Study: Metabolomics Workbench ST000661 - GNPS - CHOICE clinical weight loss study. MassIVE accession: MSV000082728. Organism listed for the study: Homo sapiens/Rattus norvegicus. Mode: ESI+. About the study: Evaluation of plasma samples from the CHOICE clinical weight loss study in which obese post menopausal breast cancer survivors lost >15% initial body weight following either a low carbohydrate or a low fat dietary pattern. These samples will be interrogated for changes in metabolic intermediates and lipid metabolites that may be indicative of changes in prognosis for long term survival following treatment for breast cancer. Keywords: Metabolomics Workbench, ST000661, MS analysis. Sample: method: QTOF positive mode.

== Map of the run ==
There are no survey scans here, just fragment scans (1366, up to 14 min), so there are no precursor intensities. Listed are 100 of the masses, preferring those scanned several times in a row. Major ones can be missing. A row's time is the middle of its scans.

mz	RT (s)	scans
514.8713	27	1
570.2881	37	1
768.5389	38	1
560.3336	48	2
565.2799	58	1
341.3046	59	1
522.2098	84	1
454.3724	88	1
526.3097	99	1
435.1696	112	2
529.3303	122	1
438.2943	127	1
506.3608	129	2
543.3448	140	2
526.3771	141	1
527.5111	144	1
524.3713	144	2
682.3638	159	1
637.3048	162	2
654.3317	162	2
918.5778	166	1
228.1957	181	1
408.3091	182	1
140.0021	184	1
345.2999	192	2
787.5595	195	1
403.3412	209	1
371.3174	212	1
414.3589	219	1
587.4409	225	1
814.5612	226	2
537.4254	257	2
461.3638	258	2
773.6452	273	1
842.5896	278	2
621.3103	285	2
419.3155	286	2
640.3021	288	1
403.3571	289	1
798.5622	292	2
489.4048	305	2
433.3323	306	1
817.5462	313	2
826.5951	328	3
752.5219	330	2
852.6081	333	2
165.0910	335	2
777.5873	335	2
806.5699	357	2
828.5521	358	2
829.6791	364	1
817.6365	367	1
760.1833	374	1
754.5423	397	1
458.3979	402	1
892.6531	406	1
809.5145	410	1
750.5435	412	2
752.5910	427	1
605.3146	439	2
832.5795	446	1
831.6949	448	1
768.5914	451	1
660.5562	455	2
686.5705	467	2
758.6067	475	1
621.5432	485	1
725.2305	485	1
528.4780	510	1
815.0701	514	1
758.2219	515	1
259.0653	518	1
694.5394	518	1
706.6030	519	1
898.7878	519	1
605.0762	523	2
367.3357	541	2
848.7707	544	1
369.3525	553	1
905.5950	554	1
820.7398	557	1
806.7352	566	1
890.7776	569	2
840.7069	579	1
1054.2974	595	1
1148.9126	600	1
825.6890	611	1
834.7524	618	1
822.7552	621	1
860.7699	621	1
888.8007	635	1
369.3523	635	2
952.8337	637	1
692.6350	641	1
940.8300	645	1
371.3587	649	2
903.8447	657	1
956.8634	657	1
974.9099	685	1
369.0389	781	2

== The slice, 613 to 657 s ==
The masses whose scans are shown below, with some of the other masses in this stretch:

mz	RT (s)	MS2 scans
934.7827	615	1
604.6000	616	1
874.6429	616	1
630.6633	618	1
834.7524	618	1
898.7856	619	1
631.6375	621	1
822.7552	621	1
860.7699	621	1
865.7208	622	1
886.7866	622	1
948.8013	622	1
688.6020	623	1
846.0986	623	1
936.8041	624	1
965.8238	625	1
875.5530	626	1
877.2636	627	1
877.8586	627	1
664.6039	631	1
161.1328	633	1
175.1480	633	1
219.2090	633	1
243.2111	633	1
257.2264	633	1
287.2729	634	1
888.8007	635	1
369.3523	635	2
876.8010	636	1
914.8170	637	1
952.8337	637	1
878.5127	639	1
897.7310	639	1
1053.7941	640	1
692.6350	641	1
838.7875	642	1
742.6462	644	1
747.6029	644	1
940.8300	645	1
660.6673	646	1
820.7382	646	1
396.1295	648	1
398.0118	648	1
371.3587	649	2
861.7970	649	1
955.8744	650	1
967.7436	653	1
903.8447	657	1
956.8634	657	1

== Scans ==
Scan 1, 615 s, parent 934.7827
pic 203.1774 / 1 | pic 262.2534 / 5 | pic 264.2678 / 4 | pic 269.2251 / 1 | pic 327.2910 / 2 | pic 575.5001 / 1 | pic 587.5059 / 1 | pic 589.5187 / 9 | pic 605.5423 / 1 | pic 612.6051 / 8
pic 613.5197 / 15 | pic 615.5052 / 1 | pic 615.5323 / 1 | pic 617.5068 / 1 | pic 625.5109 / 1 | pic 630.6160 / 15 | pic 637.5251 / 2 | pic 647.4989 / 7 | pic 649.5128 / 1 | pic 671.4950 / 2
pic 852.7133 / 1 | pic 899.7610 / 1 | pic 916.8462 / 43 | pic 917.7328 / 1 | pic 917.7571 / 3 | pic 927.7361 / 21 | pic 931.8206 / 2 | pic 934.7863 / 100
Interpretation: Tentative composition C60H104NO6+. A better scan would help confirm this.

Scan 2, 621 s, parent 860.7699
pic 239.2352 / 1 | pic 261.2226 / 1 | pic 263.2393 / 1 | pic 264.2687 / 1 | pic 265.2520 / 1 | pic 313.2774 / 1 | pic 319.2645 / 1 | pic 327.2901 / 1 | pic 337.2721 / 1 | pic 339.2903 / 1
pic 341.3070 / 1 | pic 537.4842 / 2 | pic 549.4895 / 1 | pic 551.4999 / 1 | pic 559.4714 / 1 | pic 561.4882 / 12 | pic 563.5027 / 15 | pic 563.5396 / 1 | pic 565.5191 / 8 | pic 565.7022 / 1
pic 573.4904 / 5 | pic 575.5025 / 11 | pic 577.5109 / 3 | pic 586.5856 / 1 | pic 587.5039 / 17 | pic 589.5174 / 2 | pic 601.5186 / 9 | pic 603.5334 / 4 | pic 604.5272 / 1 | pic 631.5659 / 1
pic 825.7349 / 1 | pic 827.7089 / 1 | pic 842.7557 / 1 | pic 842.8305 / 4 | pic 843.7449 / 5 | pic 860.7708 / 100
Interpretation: Level 3: TG 51:3 | C54H98O6 | [M+NH4]+. Only the total of carbons and double bonds is known.
Peak formulas, by exact mass: 860.7708 precursor | 843.7449 C54H99O6+ (NH3 lost) | 631.5659 C41H75O4+ | 603.5334 C39H71O4+ | 601.5186 C39H69O4+ | 589.5174 C38H69O4+ | 587.5039 C38H67O4+ | 577.5109 C36H67NO4+• | 575.5025 C37H67O4+ | 573.4904 C37H65O4+ | 565.5191 C36H69O4+ | 563.5396 C37H71O3+ | 563.5027 C36H67O4+ | 561.4882 C36H65O4+ | 559.4714 C36H63O4+ | 327.2901 C20H39O3+ | 265.2520 C18H33O+ | 264.2687 C18H34N+ | 261.2226 C18H29O+

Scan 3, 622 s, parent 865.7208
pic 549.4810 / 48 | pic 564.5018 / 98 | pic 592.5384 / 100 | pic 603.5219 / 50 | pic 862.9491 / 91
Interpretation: Elutes with scan 2, and together they fit one molecule, C54H98O6, as [M+NH4]+ there and [M+Na]+ here. The ion is then C54H98NaO6+.

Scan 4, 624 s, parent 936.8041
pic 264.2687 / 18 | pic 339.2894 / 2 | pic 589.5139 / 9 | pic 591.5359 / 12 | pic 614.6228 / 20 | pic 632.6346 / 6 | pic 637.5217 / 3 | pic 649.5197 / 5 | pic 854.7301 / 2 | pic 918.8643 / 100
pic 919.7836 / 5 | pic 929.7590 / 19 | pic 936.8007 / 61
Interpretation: Ion formula C60H106NO6+; adduct and structure open.

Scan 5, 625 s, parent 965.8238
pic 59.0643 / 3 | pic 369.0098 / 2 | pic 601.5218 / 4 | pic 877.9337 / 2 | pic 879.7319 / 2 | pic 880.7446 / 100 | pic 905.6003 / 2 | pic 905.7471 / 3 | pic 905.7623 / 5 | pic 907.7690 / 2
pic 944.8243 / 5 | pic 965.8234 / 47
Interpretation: Tentative composition C61H109N2O6+. Another ion of the same compound would help confirm this. Confidence 0.75.
Peak formulas, by exact mass: 965.8234 precursor | 905.7623 C59H101O6+ (C2H8N2 lost) | 880.7446 C56H98NO6+ (C5H11N lost) | 601.5218 C39H69O4+

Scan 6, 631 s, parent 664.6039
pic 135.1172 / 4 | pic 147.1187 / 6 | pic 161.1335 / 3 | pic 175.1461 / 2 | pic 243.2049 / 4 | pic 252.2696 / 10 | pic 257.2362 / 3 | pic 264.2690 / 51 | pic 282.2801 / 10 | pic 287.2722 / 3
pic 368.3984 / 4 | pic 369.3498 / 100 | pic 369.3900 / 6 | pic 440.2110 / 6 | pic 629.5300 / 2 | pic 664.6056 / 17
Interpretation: Ion formula C45H78NO2+; adduct and structure open. A better scan would help confirm this.

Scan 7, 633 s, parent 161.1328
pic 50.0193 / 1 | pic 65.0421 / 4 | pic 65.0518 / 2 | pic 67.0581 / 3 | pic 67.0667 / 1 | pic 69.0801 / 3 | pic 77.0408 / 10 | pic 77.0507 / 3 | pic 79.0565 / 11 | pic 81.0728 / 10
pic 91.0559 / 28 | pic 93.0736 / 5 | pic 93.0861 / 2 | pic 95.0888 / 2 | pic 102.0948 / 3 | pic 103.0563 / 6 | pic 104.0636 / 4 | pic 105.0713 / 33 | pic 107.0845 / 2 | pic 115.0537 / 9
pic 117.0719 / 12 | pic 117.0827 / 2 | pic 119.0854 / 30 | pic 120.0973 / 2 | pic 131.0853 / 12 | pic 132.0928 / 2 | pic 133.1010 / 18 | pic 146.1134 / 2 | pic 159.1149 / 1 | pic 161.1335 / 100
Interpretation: Ion formula C12H17+; adduct and structure open. A better scan would help confirm this.

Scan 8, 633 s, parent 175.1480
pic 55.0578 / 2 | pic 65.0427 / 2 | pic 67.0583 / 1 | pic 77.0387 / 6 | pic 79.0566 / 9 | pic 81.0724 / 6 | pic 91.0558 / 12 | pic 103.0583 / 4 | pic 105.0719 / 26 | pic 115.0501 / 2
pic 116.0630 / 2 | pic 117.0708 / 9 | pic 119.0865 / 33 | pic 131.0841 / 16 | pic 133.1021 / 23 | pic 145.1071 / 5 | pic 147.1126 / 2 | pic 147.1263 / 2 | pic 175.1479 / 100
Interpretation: Ion formula C13H19+; adduct and structure open. A better scan would help confirm this.

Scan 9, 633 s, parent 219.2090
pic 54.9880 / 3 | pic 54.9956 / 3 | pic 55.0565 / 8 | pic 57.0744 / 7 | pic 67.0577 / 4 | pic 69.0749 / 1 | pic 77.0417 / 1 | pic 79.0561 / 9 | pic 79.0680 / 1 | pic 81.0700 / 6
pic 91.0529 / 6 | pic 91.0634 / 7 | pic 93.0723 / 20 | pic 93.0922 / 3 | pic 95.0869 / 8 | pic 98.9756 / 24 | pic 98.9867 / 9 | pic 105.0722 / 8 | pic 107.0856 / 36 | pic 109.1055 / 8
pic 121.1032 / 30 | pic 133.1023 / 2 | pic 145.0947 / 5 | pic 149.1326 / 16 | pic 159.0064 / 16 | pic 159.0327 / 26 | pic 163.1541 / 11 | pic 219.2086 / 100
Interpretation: Low-mass fragments fit 149.1326 C11H17+, 107.0856 C8H11+, 81.0700 C6H9+. No confident formula. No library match.

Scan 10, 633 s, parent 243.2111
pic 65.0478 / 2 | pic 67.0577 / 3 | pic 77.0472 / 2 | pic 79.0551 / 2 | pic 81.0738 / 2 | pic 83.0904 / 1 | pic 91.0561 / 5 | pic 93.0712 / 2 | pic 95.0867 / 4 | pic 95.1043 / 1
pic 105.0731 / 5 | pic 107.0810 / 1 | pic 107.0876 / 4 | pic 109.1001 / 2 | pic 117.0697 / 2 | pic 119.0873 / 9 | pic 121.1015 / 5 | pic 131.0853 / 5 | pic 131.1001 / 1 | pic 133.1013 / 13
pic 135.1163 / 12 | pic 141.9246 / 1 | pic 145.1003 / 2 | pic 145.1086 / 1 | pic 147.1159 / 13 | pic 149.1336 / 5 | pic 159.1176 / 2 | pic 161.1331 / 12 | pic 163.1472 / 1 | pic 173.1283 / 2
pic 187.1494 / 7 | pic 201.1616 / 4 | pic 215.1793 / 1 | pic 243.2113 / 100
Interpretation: Ion formula C18H27+; adduct and structure open. Confidence 1.00.
Peak formulas, by exact mass: 243.2113 precursor | 215.1793 C16H23+ (C2H4 lost) | 187.1494 C14H19+ (C4H8 lost) | 161.1331 C12H17+ (C6H10 lost) | 159.1176 C12H15+ (C6H12 lost) | 149.1336 C11H17+ (C7H10 lost) | 135.1163 C10H15+ (C8H12 lost) | 133.1013 C10H13+ (C8H14 lost) | 131.0853 C10H11+ (C8H16 lost) | 121.1015 C9H13+ (C9H14 lost) | 117.0697 C9H9+ (C9H18 lost) | 95.0867 C7H11+ (C11H16 lost) | 79.0551 C6H7+ (C12H20 lost)

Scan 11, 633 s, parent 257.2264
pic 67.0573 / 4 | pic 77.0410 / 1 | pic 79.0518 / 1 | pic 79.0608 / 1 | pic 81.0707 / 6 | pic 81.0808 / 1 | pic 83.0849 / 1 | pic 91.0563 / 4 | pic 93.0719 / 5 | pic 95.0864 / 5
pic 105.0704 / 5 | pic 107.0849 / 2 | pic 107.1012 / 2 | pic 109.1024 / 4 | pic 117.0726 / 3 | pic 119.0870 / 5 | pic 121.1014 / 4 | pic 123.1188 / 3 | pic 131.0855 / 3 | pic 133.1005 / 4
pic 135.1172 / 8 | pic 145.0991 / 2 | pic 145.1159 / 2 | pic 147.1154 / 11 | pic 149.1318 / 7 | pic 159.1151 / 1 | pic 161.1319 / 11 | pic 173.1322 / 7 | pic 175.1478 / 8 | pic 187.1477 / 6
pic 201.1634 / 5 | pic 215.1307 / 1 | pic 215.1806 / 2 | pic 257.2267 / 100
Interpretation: Ion formula C19H29+; adduct and structure open. Confidence 1.00.
Peak formulas, by exact mass: 257.2267 precursor | 215.1806 C16H23+ (C3H6 lost) | 201.1634 C15H21+ (C4H8 lost) | 187.1477 C14H19+ (C5H10 lost) | 175.1478 C13H19+ (C6H10 lost) | 173.1322 C13H17+ (C6H12 lost) | 161.1319 C12H17+ (C7H12 lost) | 135.1172 C10H15+ (C9H14 lost) | 131.0855 C10H11+ (C9H18 lost) | 121.1014 C9H13+ (C10H16 lost) | 109.1024 C8H13+ (C11H16 lost) | 107.0849 C8H11+ (C11H18 lost) | 105.0704 C8H9+ (C11H20 lost) | 95.0864 C7H11+ (C12H18 lost) | 83.0849 C6H11+ (C13H18 lost) | 81.0707 C6H9+ (C13H20 lost)
Candidates, with the chance of each: Androstane-3,17-diol, CC12CCC3C(CCC4CC(O)CCC43C)C1CCC2O as [M+H-2H2O]+: 0.17 | CC12CCCC1C1CC=C3CC(O)CCC3(C)C1CC2 as [M+H-H2O]+: 0.09 | CC12CCCC=C1CCC1C2CCC2(C)C(O)CCC12 as [M+H-H2O]+: 0.09 | not listed: 0.65

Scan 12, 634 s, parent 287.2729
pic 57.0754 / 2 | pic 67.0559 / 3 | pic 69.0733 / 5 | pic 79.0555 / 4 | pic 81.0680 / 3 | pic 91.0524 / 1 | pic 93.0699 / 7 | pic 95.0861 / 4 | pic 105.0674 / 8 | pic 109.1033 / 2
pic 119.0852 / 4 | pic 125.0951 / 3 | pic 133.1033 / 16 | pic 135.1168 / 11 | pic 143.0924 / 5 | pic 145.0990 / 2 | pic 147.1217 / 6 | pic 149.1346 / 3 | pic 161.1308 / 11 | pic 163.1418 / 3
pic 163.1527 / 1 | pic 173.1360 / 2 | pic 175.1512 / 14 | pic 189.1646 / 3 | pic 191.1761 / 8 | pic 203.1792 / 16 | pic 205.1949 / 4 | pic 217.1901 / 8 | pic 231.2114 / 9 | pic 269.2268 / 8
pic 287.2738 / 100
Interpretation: Ion formula C21H35+; adduct and structure open. A better scan would help confirm this.

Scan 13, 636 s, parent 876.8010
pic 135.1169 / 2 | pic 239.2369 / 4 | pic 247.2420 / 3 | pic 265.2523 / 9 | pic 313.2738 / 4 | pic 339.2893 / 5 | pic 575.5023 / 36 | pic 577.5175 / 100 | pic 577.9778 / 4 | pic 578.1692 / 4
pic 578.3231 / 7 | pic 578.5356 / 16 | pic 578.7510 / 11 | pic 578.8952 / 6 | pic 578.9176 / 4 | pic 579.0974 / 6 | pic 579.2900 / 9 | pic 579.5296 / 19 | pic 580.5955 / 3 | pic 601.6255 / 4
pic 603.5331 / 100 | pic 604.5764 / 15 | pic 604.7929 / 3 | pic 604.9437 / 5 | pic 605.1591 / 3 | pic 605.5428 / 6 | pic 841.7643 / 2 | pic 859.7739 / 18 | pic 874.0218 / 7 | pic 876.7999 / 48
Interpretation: [M+NH4]+ of TG 52:2, C55H102O6 (rule-based lipid annotation).
Peak formulas, by exact mass: 876.7999 precursor | 859.7739 C55H103O6+ (NH3 lost) | 603.5331 C39H71O4+ | 577.5175 C37H69O4+ | 575.5023 C37H67O4+ | 339.2893 C21H39O3+ | 313.2738 C19H37O3+ | 265.2523 C18H33O+ | 239.2369 C16H31O+

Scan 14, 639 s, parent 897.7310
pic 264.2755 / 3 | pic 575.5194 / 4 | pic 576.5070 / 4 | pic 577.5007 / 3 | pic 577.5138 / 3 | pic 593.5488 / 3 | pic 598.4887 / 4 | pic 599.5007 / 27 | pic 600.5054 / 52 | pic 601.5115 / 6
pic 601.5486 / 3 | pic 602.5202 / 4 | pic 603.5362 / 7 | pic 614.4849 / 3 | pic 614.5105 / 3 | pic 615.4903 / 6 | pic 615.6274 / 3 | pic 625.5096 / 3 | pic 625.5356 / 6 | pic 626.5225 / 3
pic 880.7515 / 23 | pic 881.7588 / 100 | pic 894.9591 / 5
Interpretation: Elutes with scan 13, and together they fit one molecule, C55H102O6, as [M+NH4]+ there and [M+K]+ here. The ion is then C55H102KO6+.

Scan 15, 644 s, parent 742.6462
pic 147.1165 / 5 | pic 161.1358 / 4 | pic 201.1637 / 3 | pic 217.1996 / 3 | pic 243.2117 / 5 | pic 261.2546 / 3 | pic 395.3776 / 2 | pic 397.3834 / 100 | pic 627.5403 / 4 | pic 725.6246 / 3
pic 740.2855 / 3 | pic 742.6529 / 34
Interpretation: Tentatively SE 29:1/22:6, CCC=CCC=CCC=CCC=CCC=CCC=CCCC(=O)OC1CCC2(C)C(=CCC3C2CCC2(C)C(C(C)CCC(CC)C(C)C)CCC32)C1 or a related isomer (C51H80O2, [M+NH4]+). Confidence 0.67. Class: Steroids and steroid derivatives.
Peak formulas, by exact mass: 742.6529 precursor | 397.3834 C29H49+ | 243.2117 C18H27+ | 147.1165 C11H15+

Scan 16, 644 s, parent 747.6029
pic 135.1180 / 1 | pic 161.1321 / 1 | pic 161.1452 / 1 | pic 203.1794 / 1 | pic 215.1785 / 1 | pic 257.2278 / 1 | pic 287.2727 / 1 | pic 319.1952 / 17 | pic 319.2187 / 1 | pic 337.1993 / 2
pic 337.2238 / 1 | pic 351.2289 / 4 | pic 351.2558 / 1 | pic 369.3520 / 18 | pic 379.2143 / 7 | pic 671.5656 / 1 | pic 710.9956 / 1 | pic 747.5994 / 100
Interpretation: Comes out with scan 15, and the two masses fit one molecule, C51H80O2, as [M+NH4]+ there and [M+Na]+ here. Going by this scan only: Ranked ion formulas (unconfirmed): C41H84N2O7P+ 0.34. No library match.

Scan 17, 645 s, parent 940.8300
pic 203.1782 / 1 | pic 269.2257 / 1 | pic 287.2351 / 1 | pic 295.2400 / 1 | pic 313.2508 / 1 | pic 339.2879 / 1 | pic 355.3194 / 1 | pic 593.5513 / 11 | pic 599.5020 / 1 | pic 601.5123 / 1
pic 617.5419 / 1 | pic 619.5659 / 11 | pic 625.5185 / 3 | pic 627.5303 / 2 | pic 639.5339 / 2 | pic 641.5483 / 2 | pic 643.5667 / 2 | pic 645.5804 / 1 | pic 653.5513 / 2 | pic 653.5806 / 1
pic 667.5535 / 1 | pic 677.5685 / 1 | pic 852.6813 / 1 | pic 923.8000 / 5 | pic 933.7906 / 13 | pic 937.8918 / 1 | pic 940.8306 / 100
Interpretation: Tentative composition C60H110NO6+. Confidence 0.84. Class: Glycerolipids.
Peak formulas, by exact mass: 940.8306 precursor | 653.5513 C43H73O4+ | 645.5804 C42H77O4+ | 643.5667 C42H75O4+ | 641.5483 C42H73O4+ | 639.5339 C42H71O4+ | 625.5185 C41H69O4+ | 619.5659 C40H75O4+ | 599.5020 C39H67O4+ | 593.5513 C38H73O4+ | 269.2257 C20H29+

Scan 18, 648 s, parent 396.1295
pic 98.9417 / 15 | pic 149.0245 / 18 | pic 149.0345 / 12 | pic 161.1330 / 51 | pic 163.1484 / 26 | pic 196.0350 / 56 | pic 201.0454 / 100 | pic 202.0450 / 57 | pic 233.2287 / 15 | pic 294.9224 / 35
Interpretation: Low-mass fragments fit 163.1484 C12H19+, 161.1330 C12H17+. No confident formula. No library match.

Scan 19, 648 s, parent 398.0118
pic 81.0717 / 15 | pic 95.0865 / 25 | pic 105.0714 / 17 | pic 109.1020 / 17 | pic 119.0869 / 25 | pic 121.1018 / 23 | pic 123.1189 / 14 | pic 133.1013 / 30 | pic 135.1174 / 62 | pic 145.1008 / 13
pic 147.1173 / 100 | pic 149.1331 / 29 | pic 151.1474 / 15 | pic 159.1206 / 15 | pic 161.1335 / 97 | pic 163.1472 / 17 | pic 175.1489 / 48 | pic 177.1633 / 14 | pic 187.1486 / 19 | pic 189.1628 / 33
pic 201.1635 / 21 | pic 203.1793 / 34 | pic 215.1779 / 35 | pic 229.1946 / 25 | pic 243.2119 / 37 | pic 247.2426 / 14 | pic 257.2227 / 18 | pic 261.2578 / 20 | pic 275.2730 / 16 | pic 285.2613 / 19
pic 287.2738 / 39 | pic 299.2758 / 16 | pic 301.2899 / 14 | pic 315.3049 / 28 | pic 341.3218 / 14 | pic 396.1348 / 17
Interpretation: Low-mass fragments fit 161.1335 C12H17+, 149.1331 C11H17+, 147.1173 C11H15+, 145.1008 C11H13+, 135.1174 C10H15+, 133.1013 C10H13+, 121.1018 C9H13+, 109.1020 C8H13+, 95.0865 C7H11+. No confident formula. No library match.

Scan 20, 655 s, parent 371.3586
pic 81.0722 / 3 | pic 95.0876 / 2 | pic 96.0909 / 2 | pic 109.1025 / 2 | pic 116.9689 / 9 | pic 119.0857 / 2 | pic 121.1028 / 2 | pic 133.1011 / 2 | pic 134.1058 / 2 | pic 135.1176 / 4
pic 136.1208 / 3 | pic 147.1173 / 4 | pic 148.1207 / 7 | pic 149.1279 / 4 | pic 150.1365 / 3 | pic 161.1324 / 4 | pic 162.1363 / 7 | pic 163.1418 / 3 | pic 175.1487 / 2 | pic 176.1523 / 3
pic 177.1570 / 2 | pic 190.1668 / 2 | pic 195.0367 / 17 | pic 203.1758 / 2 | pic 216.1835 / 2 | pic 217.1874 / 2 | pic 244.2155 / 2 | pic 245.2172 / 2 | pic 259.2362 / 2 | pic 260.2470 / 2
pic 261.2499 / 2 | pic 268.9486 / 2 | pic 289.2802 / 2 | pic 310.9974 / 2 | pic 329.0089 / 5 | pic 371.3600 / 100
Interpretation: Tentative composition C27H45+. The selected precursor is its M+2 isotope peak.

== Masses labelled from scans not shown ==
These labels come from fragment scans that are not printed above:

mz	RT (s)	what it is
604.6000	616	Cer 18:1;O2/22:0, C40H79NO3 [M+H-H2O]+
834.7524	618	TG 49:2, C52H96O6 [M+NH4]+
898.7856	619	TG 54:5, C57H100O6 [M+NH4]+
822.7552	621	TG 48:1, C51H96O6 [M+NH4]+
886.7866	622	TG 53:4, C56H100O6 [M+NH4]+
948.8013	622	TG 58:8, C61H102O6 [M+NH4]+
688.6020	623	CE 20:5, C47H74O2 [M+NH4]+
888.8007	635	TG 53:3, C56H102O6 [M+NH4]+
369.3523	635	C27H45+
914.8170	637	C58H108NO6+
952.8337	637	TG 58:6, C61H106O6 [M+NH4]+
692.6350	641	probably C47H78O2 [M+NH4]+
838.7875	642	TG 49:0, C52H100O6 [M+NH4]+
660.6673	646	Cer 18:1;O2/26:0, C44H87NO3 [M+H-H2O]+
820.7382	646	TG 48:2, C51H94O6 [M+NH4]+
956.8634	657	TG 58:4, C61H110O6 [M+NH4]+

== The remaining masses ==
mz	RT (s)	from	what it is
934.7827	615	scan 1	tentatively C60H104NO6+
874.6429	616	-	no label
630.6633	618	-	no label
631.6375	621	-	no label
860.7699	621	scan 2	TG 51:3, C54H98O6 [M+NH4]+
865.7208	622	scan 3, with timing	probably [M+Na]+ of the molecule that gives 860.7699 (TG 51:3)
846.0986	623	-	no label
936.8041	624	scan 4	probably C60H106NO6+
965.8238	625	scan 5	tentatively C61H109N2O6+
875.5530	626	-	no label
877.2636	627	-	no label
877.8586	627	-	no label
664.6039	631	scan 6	probably C45H78NO2+
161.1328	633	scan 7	probably C12H17+
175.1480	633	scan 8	probably C13H19+
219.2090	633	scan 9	no label
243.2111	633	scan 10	C18H27+
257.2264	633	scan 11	C19H29+
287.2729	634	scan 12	probably C21H35+
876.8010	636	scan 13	TG 52:2, C55H102O6 [M+NH4]+
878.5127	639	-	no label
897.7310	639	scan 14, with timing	probably [M+K]+ of the molecule that gives 876.8010 (TG 52:2)
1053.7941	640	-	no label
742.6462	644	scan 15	tentatively SE 29:1/22:6 or an isomer, C51H80O2 [M+NH4]+
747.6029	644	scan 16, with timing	probably [M+Na]+ of the molecule that gives 742.6462 (tentatively SE 29:1/22:6 or an isomer)
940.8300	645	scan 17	tentatively C60H110NO6+
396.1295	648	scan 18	no label
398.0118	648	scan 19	no label
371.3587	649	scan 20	perhaps an isotope peak of C27H45+
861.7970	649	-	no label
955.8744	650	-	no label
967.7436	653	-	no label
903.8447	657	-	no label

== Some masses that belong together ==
- At 621 s, 2 masses probably come from one molecule, TG 51:3 (C54H98O6): 860.7699 [M+NH4]+ and 865.7208 [M+Na]+.
- At 636 s, 2 masses probably come from one molecule, TG 52:2 (C55H102O6): 876.8010 [M+NH4]+ and 897.7310 [M+K]+.
- At 644 s, 2 masses probably come from one molecule, tentatively SE 29:1/22:6 or an isomer (C51H80O2): 742.6462 [M+NH4]+ and 747.6029 [M+Na]+.